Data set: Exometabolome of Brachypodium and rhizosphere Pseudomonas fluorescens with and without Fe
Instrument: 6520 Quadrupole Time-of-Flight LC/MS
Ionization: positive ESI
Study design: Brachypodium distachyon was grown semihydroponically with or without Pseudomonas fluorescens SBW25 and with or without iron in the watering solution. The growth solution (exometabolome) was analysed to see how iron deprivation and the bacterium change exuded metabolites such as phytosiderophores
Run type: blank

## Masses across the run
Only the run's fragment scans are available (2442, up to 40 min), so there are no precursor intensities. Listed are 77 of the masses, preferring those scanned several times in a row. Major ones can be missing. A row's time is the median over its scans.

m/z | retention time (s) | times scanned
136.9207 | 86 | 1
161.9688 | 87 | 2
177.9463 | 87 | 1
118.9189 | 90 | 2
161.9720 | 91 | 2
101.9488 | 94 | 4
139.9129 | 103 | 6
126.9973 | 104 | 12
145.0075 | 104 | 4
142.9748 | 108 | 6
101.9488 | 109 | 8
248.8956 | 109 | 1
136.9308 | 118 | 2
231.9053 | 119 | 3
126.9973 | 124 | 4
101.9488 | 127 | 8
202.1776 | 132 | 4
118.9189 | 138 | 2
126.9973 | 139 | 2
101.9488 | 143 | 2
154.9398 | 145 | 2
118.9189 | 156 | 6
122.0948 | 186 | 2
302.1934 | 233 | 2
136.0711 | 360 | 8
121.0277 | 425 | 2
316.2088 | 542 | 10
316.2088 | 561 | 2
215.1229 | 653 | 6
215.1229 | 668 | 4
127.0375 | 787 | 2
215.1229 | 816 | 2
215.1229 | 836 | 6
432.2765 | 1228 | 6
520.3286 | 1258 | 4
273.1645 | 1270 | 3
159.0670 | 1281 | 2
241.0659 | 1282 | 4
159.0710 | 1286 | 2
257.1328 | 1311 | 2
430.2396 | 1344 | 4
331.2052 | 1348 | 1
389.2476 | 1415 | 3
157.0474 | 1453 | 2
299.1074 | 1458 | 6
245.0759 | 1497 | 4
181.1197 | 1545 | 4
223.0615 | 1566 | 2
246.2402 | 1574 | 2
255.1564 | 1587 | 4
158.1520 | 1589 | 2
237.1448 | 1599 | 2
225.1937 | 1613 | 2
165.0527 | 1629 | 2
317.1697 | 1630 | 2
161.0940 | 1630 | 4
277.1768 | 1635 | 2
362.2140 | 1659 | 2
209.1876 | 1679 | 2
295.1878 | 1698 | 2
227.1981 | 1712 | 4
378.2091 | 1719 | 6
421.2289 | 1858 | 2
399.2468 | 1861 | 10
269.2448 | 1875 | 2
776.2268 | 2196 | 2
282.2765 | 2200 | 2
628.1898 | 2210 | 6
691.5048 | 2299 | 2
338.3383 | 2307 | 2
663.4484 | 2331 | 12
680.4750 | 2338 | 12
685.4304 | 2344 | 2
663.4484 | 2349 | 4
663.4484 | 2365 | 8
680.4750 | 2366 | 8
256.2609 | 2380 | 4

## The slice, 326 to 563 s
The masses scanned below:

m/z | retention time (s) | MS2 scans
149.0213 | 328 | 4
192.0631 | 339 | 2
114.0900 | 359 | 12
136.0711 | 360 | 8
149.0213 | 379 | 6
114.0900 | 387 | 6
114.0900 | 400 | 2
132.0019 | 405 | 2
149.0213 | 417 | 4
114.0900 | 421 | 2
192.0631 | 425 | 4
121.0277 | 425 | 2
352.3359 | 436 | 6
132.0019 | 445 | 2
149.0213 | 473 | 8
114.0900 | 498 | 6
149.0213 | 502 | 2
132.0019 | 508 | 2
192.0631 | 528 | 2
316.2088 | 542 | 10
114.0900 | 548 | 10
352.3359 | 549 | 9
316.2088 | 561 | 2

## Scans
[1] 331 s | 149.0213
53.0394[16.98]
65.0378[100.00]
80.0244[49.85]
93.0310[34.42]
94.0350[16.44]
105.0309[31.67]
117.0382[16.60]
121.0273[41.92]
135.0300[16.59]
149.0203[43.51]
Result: Ion formula probably C8H5O3+.

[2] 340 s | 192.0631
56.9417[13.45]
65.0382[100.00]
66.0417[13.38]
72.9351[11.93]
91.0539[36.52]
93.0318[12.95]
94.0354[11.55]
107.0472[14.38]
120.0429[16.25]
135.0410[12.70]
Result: C10H10NO3+; most likely C10H9NO3 as [M+H]+. No structure assigned. A better scan would help confirm this.
Peak formulas, by exact mass:
  120.0429 C7H6NO+ (loss of C3H4O2)
  107.0472 C7H7O+ (loss of C3H3NO2)
  93.0318 C6H5O+ (loss of C4H5NO2)
  91.0539 C7H7+
  65.0382 C5H5+

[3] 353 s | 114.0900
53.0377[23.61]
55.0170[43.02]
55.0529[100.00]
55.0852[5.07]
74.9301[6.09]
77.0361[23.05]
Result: Ion formula C6H12NO+; adduct and structure open.
Peak formulas, by exact mass:
  55.0529 C4H7+ (loss of C2H5NO)
  55.0170 C3H3O+ (loss of C3H9N)
  53.0377 C4H5+ (loss of C2H7NO)

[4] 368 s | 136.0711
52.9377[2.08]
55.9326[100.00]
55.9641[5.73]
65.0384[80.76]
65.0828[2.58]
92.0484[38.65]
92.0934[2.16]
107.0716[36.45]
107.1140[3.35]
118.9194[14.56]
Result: Formula: undetermined. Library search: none.

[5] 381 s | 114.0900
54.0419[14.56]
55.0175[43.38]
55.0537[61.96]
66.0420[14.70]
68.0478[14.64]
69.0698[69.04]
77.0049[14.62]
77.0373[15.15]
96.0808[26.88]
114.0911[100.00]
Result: Ion formula C6H12NO+; adduct and structure open.
Chance of each structure:
  Caprolactam, OC1=NCCCCC1 as [M+H]+ 0.09
  Aminocaproic acid, NCCCCCC(=O)O as [M+H-H2O]+ 0.05
  1-azaspiro[3.3]heptan-7-ol, OC1CCC12CCN2 as [M+H]+ 0.03
  other 0.83
Peak formulas, by exact mass:
  114.0911 C6H12NO+ (precursor)
  96.0808 C6H10N+ (loss of H2O)
  69.0698 C5H9+ (loss of CH3NO)
  55.0537 C4H7+ (loss of C2H5NO)
  55.0175 C3H3O+ (loss of C3H9N)

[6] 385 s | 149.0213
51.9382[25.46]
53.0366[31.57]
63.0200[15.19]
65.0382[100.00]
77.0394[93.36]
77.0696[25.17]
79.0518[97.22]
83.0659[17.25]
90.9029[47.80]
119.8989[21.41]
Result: Ion formula probably C8H5O3+. A better scan would help confirm this. Much of the strong signal is not assigned to this ion.

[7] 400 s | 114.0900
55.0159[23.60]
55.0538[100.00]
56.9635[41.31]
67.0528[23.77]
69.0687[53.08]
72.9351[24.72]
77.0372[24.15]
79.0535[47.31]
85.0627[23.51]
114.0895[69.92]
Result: Ion formula C6H12NO+; adduct and structure open.
Peak formulas, by exact mass:
  114.0895 C6H12NO+ (precursor)
  79.0535 C6H7+ (loss of H2O + NH3)
  69.0687 C5H9+ (loss of CH3NO)
  67.0528 C5H7+ (loss of CH5NO)
  55.0538 C4H7+ (loss of C2H5NO)

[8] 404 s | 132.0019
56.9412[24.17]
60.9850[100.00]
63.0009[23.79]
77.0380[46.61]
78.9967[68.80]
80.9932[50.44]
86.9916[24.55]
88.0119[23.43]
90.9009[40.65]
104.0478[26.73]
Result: Likely inorganic or metal-containing ion. A better scan would help confirm this.

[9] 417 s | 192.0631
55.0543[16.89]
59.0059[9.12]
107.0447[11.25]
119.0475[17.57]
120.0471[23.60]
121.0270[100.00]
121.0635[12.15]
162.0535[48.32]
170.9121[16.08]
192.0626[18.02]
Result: C10H10NO3+; most likely C10H9NO3 as [M+H]+. No structure assigned. A better scan would help confirm this.
Peak formulas, by exact mass:
  192.0626 C10H10NO3+ (precursor)
  162.0535 C9H8NO2+ (loss of CH2O)
  121.0635 C8H9O+ (loss of C2HNO2)
  121.0270 C7H5O2+ (loss of C3H5NO)
  119.0475 C8H7O+ (loss of C2H3NO2)
  55.0543 C4H7+

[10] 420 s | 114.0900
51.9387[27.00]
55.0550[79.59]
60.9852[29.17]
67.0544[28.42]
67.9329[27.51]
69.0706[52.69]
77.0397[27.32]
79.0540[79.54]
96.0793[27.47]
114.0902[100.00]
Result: C6H12NO+; most likely C6H11NO as [M+H]+. No structure assigned.

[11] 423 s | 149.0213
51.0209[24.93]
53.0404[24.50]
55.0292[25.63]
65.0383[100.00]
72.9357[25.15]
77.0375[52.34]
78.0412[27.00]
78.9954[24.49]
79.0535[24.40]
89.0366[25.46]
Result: Ion formula probably C8H5O3+. A better scan would help confirm this. Much of the strong signal is not assigned to this ion.

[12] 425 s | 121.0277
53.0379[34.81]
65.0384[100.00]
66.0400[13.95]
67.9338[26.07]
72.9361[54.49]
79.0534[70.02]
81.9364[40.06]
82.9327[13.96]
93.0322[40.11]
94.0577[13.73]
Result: C7H5O2+; most likely C7H4O2 as [M+H]+. No structure assigned. Much of the strong signal is not assigned to this ion.

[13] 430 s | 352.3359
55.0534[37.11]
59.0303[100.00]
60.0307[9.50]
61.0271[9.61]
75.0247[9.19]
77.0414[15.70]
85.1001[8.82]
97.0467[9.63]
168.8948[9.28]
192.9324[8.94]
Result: Small ions: 85.1001 C6H13+, 61.0271 C2H5O2+, 55.0534 C4H7+. Formula: undetermined. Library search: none.

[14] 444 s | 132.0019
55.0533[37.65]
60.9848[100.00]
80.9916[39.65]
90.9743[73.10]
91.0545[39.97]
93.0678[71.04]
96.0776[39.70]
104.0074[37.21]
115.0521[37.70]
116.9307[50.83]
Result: Likely inorganic or metal-containing ion. A better scan would help confirm this.

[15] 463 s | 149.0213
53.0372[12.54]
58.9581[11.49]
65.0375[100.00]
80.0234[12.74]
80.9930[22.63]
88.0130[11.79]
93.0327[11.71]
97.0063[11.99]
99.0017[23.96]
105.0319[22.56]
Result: Ion formula probably C8H5O3+. A better scan would help confirm this.

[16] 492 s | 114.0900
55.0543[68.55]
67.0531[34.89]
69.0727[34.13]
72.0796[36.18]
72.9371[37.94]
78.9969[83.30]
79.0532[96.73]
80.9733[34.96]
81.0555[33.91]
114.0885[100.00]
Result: Precursor loses H2O + NH3 to 79.0532, C2H2O to 72.0796. Small ions: 72.0796 C4H10N+, 67.0531 C5H7+, 55.0543 C4H7+. Formula: undetermined. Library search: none.

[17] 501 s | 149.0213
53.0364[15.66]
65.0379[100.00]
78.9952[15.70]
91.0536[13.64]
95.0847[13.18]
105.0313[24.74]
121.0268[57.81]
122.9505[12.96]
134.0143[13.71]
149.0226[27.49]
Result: Ion formula probably C8H5O3+.

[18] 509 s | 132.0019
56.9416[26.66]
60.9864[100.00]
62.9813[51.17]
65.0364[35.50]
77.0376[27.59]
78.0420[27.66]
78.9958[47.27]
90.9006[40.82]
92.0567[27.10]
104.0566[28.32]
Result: Likely inorganic or metal-containing ion. A better scan would help confirm this.

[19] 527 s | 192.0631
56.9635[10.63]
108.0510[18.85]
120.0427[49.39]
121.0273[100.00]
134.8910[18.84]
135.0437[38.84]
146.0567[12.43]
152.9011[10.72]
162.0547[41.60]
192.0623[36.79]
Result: C10H10NO3+; most likely C10H9NO3 as [M+H]+. No structure assigned. A better scan would help confirm this.
Peak formulas, by exact mass:
  192.0623 C10H10NO3+ (precursor)
  135.0437 C8H7O2+ (loss of C2H3NO)
  121.0273 C7H5O2+ (loss of C3H5NO)
  120.0427 C7H6NO+ (loss of C3H4O2)

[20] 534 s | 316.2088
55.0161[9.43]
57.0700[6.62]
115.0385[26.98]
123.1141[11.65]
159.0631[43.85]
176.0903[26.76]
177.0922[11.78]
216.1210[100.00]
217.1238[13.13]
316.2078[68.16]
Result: Tentatively COC(=O)CCC(=O)OCCN1C(C)(C)CC(O)CC1(C)C (C16H29NO5, [M+H]+).
Chance of each structure for C16H29NO5 [M+H]+:
  COC(=O)CCC(=O)OCCN1C(C)(C)CC(O)CC1(C)C 0.59
  C=C(CC(=O)OC)OOCCN1C(C)(C)CC(O)CC1(C)C 0.06
  COC(=O)CCC(=O)OCCN1C(C)(C)CCC(O)C1(C)C 0.03
  other 0.32
Peak formulas, by exact mass:
  316.2078 C16H30NO5+ (precursor)
  216.1210 C10H18NO4+
  176.0903 C7H14NO4+
  159.0631 C7H11O4+
  115.0385 C5H7O3+
  57.0700 C4H9+

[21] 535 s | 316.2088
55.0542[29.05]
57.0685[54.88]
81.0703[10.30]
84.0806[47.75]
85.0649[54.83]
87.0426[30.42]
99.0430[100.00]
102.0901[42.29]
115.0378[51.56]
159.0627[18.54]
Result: C16H30NO5+; most likely C16H29NO5 as [M+H]+. No structure assigned.
Chance of each structure for C16H29NO5 [M+H]+:
  COC(=O)CCC(=O)OCCN1C(C)(C)CC(O)CC1(C)C 0.49
  C=C(CC(=O)OC)OOCCN1C(C)(C)CC(O)CC1(C)C 0.15
  COC(=O)CCC(=O)OCCN1C(C)(C)CCC(O)C1(C)C 0.06
  other 0.30
Peak formulas, by exact mass:
  115.0378 C5H7O3+
  102.0901 C5H12NO+
  99.0430 C5H7O2+
  87.0426 C4H7O2+
  85.0649 C5H9O+
  84.0806 C5H10N+
  81.0703 C6H9+
  57.0685 C4H9+
  55.0542 C4H7+

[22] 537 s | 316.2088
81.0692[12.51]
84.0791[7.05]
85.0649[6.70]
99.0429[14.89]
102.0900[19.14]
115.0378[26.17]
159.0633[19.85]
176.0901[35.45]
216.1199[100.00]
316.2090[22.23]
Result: Tentatively COC(=O)CCC(=O)OCCN1C(C)(C)CC(O)CC1(C)C (C16H29NO5, [M+H]+).
Chance of each structure for C16H29NO5 [M+H]+:
  COC(=O)CCC(=O)OCCN1C(C)(C)CC(O)CC1(C)C 0.63
  C=C(CC(=O)OC)OOCCN1C(C)(C)CC(O)CC1(C)C 0.06
  COC(=O)CCC(=O)OCCN1C(C)(C)CCC(O)C1(C)C 0.03
  other 0.28
Peak formulas, by exact mass:
  316.2090 C16H30NO5+ (precursor)
  216.1199 C10H18NO4+
  176.0901 C7H14NO4+
  159.0633 C7H11O4+
  115.0378 C5H7O3+
  102.0900 C5H12NO+
  99.0429 C5H7O2+
  85.0649 C5H9O+
  84.0791 C5H10N+
  81.0692 C6H9+

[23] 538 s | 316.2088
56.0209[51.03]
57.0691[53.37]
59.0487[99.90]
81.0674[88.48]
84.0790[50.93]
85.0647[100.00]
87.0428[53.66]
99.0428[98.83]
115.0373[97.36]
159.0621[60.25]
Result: Tentatively COC(=O)CCC(=O)OCCN1C(C)(C)CC(O)CC1(C)C (C16H29NO5, [M+H]+).
Chance of each structure for C16H29NO5 [M+H]+:
  COC(=O)CCC(=O)OCCN1C(C)(C)CC(O)CC1(C)C 0.69
  other 0.31
Peak formulas, by exact mass:
  115.0373 C5H7O3+
  99.0428 C5H7O2+
  87.0428 C4H7O2+
  85.0647 C5H9O+
  84.0790 C5H10N+
  59.0487 C3H7O+
  57.0691 C4H9+

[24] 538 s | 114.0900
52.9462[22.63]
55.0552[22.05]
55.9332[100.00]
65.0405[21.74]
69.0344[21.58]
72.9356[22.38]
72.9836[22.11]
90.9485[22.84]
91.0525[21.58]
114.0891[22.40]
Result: Ion formula probably C6H12NO+. Much of the strong signal is not assigned to this ion.

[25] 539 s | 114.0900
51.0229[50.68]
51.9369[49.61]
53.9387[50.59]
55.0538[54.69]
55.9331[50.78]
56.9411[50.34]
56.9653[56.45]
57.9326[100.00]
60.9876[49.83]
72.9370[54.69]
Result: Ion formula C6H12NO+; adduct and structure open. A better scan would help confirm this. Much of the strong signal is not assigned to this ion.

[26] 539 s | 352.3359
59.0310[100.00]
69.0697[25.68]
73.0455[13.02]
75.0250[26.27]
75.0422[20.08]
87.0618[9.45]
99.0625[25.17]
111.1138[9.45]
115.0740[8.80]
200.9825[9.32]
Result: Small ions: 69.0697 C5H9+. Formula: undetermined. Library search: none.

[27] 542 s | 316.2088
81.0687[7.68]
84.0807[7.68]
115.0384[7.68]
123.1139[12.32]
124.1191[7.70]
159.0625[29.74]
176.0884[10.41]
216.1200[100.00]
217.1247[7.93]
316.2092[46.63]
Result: C16H30NO5+; most likely C16H29NO5 as [M+H]+. No structure assigned. A better scan would help confirm this.
Chance of each structure for C16H29NO5 [M+H]+:
  COC(=O)CCC(=O)OCCN1C(C)(C)CC(O)CC1(C)C 0.44
  C=C(CC(=O)OC)OOCCN1C(C)(C)CC(O)CC1(C)C 0.14
  COC(=O)CCC(=O)OCCN1C(C)(C)CCC(O)C1(C)C 0.05
  other 0.37
Peak formulas, by exact mass:
  316.2092 C16H30NO5+ (precursor)
  216.1200 C10H18NO4+
  115.0384 C5H7O3+
  84.0807 C5H10N+
  81.0687 C6H9+

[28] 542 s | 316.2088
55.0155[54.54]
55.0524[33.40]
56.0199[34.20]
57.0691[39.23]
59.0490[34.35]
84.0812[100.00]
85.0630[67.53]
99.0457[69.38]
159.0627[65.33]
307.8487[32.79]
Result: Ion formula probably C16H30NO5+. A better scan would help confirm this. Much of the strong signal is not assigned to this ion.

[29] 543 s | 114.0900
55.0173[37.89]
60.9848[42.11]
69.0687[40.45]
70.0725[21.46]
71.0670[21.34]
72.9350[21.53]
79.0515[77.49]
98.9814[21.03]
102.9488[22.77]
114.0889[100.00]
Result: Ion formula probably C6H12NO+.

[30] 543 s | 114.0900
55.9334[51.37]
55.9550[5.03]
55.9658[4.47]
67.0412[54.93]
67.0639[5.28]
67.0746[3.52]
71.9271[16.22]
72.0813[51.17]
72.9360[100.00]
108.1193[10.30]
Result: Ion formula C6H12NO+; adduct and structure open. A better scan would help confirm this. Much of the strong signal is not assigned to this ion.

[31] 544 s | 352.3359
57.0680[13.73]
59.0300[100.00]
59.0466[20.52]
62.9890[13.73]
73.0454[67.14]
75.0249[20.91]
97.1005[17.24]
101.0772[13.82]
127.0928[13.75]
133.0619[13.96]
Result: Small ions: 97.1005 C7H13+. Formula: undetermined. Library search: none.

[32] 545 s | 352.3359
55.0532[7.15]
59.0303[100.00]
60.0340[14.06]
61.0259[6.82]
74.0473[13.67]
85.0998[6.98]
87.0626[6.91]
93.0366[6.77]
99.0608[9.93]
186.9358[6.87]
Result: Small ions: 85.0998 C6H13+, 55.0532 C4H7+. Formula: undetermined. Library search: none.

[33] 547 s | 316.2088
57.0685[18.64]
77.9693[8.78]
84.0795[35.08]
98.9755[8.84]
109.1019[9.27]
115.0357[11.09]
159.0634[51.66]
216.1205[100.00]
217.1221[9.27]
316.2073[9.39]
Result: C16H30NO5+; most likely C16H29NO5 as [M+H]+. No structure assigned. A better scan would help confirm this.
Chance of each structure for C16H29NO5 [M+H]+:
  COC(=O)CCC(=O)OCCN1C(C)(C)CC(O)CC1(C)C 0.44
  C=C(CC(=O)OC)OOCCN1C(C)(C)CC(O)CC1(C)C 0.14
  COC(=O)CCC(=O)OCCN1C(C)(C)CCC(O)C1(C)C 0.05
  other 0.37
Peak formulas, by exact mass:
  316.2073 C16H30NO5+ (precursor)
  216.1205 C10H18NO4+
  159.0634 C7H11O4+
  84.0795 C5H10N+
  57.0685 C4H9+

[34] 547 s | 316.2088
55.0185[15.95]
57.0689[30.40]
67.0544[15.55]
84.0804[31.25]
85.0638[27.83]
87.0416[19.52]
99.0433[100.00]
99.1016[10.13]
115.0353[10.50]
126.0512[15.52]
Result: C16H30NO5+; most likely C16H29NO5 as [M+H]+. No structure assigned. A better scan would help confirm this.
Chance of each structure for C16H29NO5 [M+H]+:
  COC(=O)CCC(=O)OCCN1C(C)(C)CC(O)CC1(C)C 0.41
  C=C(CC(=O)OC)OOCCN1C(C)(C)CC(O)CC1(C)C 0.04
  other 0.55
Peak formulas, by exact mass:
  99.0433 C5H7O2+
  85.0638 C5H9O+
  84.0804 C5H10N+
  67.0544 C5H7+
  57.0689 C4H9+

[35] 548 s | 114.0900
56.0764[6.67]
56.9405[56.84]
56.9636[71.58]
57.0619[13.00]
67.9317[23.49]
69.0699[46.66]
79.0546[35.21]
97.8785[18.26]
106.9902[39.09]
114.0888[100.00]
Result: Precursor loses CH3NO to 69.0699. Small ions: 69.0699 C5H9+. Formula: undetermined. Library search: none.

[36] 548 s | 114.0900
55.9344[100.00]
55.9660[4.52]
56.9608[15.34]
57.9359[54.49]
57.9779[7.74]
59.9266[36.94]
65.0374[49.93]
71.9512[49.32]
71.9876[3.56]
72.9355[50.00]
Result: Likely inorganic or metal-containing ion.

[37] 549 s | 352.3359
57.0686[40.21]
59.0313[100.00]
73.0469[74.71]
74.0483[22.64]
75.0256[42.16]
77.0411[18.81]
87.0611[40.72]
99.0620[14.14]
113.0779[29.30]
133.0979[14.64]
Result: Small ions: 57.0686 C4H9+. Formula: undetermined. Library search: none.

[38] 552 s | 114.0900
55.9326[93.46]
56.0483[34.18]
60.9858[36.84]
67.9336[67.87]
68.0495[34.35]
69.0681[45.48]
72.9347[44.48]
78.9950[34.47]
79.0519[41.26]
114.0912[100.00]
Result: Ion formula C6H12NO+; adduct and structure open. A better scan would help confirm this. Much of the strong signal is not assigned to this ion.

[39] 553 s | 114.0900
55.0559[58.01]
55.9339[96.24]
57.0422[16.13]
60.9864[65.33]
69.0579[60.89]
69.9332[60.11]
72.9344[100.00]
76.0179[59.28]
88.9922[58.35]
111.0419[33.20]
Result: Ion formula C6H12NO+; adduct and structure open. A better scan would help confirm this. Much of the strong signal is not assigned to this ion.

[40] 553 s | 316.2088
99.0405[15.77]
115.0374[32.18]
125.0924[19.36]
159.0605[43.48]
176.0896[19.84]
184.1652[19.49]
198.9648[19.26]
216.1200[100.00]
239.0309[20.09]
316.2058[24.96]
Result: C16H30NO5+; most likely C16H29NO5 as [M+H]+. No structure assigned.

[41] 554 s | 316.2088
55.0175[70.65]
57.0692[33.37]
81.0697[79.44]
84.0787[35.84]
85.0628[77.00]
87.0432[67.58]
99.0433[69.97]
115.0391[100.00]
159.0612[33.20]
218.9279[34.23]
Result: Ion formula C16H30NO5+; adduct and structure open.

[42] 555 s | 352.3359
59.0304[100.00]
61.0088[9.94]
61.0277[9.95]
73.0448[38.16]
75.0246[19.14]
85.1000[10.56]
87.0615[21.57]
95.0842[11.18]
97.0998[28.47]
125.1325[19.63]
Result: Small ions: 97.0998 C7H13+, 95.0842 C7H11+, 85.1000 C6H13+, 61.0277 C2H5O2+. Formula: undetermined. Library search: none.

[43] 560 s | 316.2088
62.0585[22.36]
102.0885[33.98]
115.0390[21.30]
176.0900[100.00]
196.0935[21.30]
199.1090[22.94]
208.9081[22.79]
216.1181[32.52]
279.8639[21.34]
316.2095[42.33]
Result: Ion formula probably C16H30NO5+.

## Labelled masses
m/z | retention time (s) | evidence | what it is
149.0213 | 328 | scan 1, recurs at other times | tentatively C8H5O3+ (perhaps background, or a peak's tail)
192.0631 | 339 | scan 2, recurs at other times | probably C10H9NO3 [M+H]+ (perhaps background, or a peak's tail)
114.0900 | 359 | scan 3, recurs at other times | C6H12NO+ (perhaps background, or a peak's tail)
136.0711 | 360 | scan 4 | no label
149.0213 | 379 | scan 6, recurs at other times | tentatively C8H5O3+ (the spectrum may be mixed) (perhaps background, or a peak's tail)
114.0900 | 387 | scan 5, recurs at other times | C6H12NO+ (perhaps background, or a peak's tail)
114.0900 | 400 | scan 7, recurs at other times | C6H12NO+ (perhaps background, or a peak's tail)
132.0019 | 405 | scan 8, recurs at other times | probably an inorganic or metal-containing ion (perhaps background, or a peak's tail)
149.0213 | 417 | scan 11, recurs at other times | tentatively C8H5O3+ (the spectrum may be mixed) (perhaps background, or a peak's tail)
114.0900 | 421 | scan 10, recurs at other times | probably C6H11NO [M+H]+ (perhaps background, or a peak's tail)
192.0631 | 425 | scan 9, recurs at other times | probably C10H9NO3 [M+H]+ (perhaps background, or a peak's tail)
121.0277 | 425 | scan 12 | probably C7H4O2 [M+H]+ (the spectrum may be mixed)
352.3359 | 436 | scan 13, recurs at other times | no label (perhaps background, or a peak's tail)
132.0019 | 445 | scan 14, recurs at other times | probably an inorganic or metal-containing ion (perhaps background, or a peak's tail)
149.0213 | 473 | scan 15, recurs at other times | tentatively C8H5O3+ (perhaps background, or a peak's tail)
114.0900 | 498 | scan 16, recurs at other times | no label (perhaps background, or a peak's tail)
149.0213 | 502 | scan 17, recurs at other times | tentatively C8H5O3+ (perhaps background, or a peak's tail)
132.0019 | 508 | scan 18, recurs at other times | probably an inorganic or metal-containing ion (perhaps background, or a peak's tail)
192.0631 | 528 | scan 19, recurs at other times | probably C10H9NO3 [M+H]+ (perhaps background, or a peak's tail)
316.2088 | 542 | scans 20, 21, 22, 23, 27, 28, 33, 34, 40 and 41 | tentatively COC(=O)CCC(=O)OCCN1C(C)(C)CC(O)CC1(C)C, C16H29NO5 [M+H]+, usually a lab contaminant
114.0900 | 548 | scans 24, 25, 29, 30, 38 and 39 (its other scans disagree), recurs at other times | tentatively C6H12NO+ (the spectrum may be mixed) (perhaps background, or a peak's tail)
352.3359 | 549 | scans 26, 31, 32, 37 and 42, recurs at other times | no label (perhaps background, or a peak's tail)
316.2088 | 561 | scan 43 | tentatively C16H30NO5+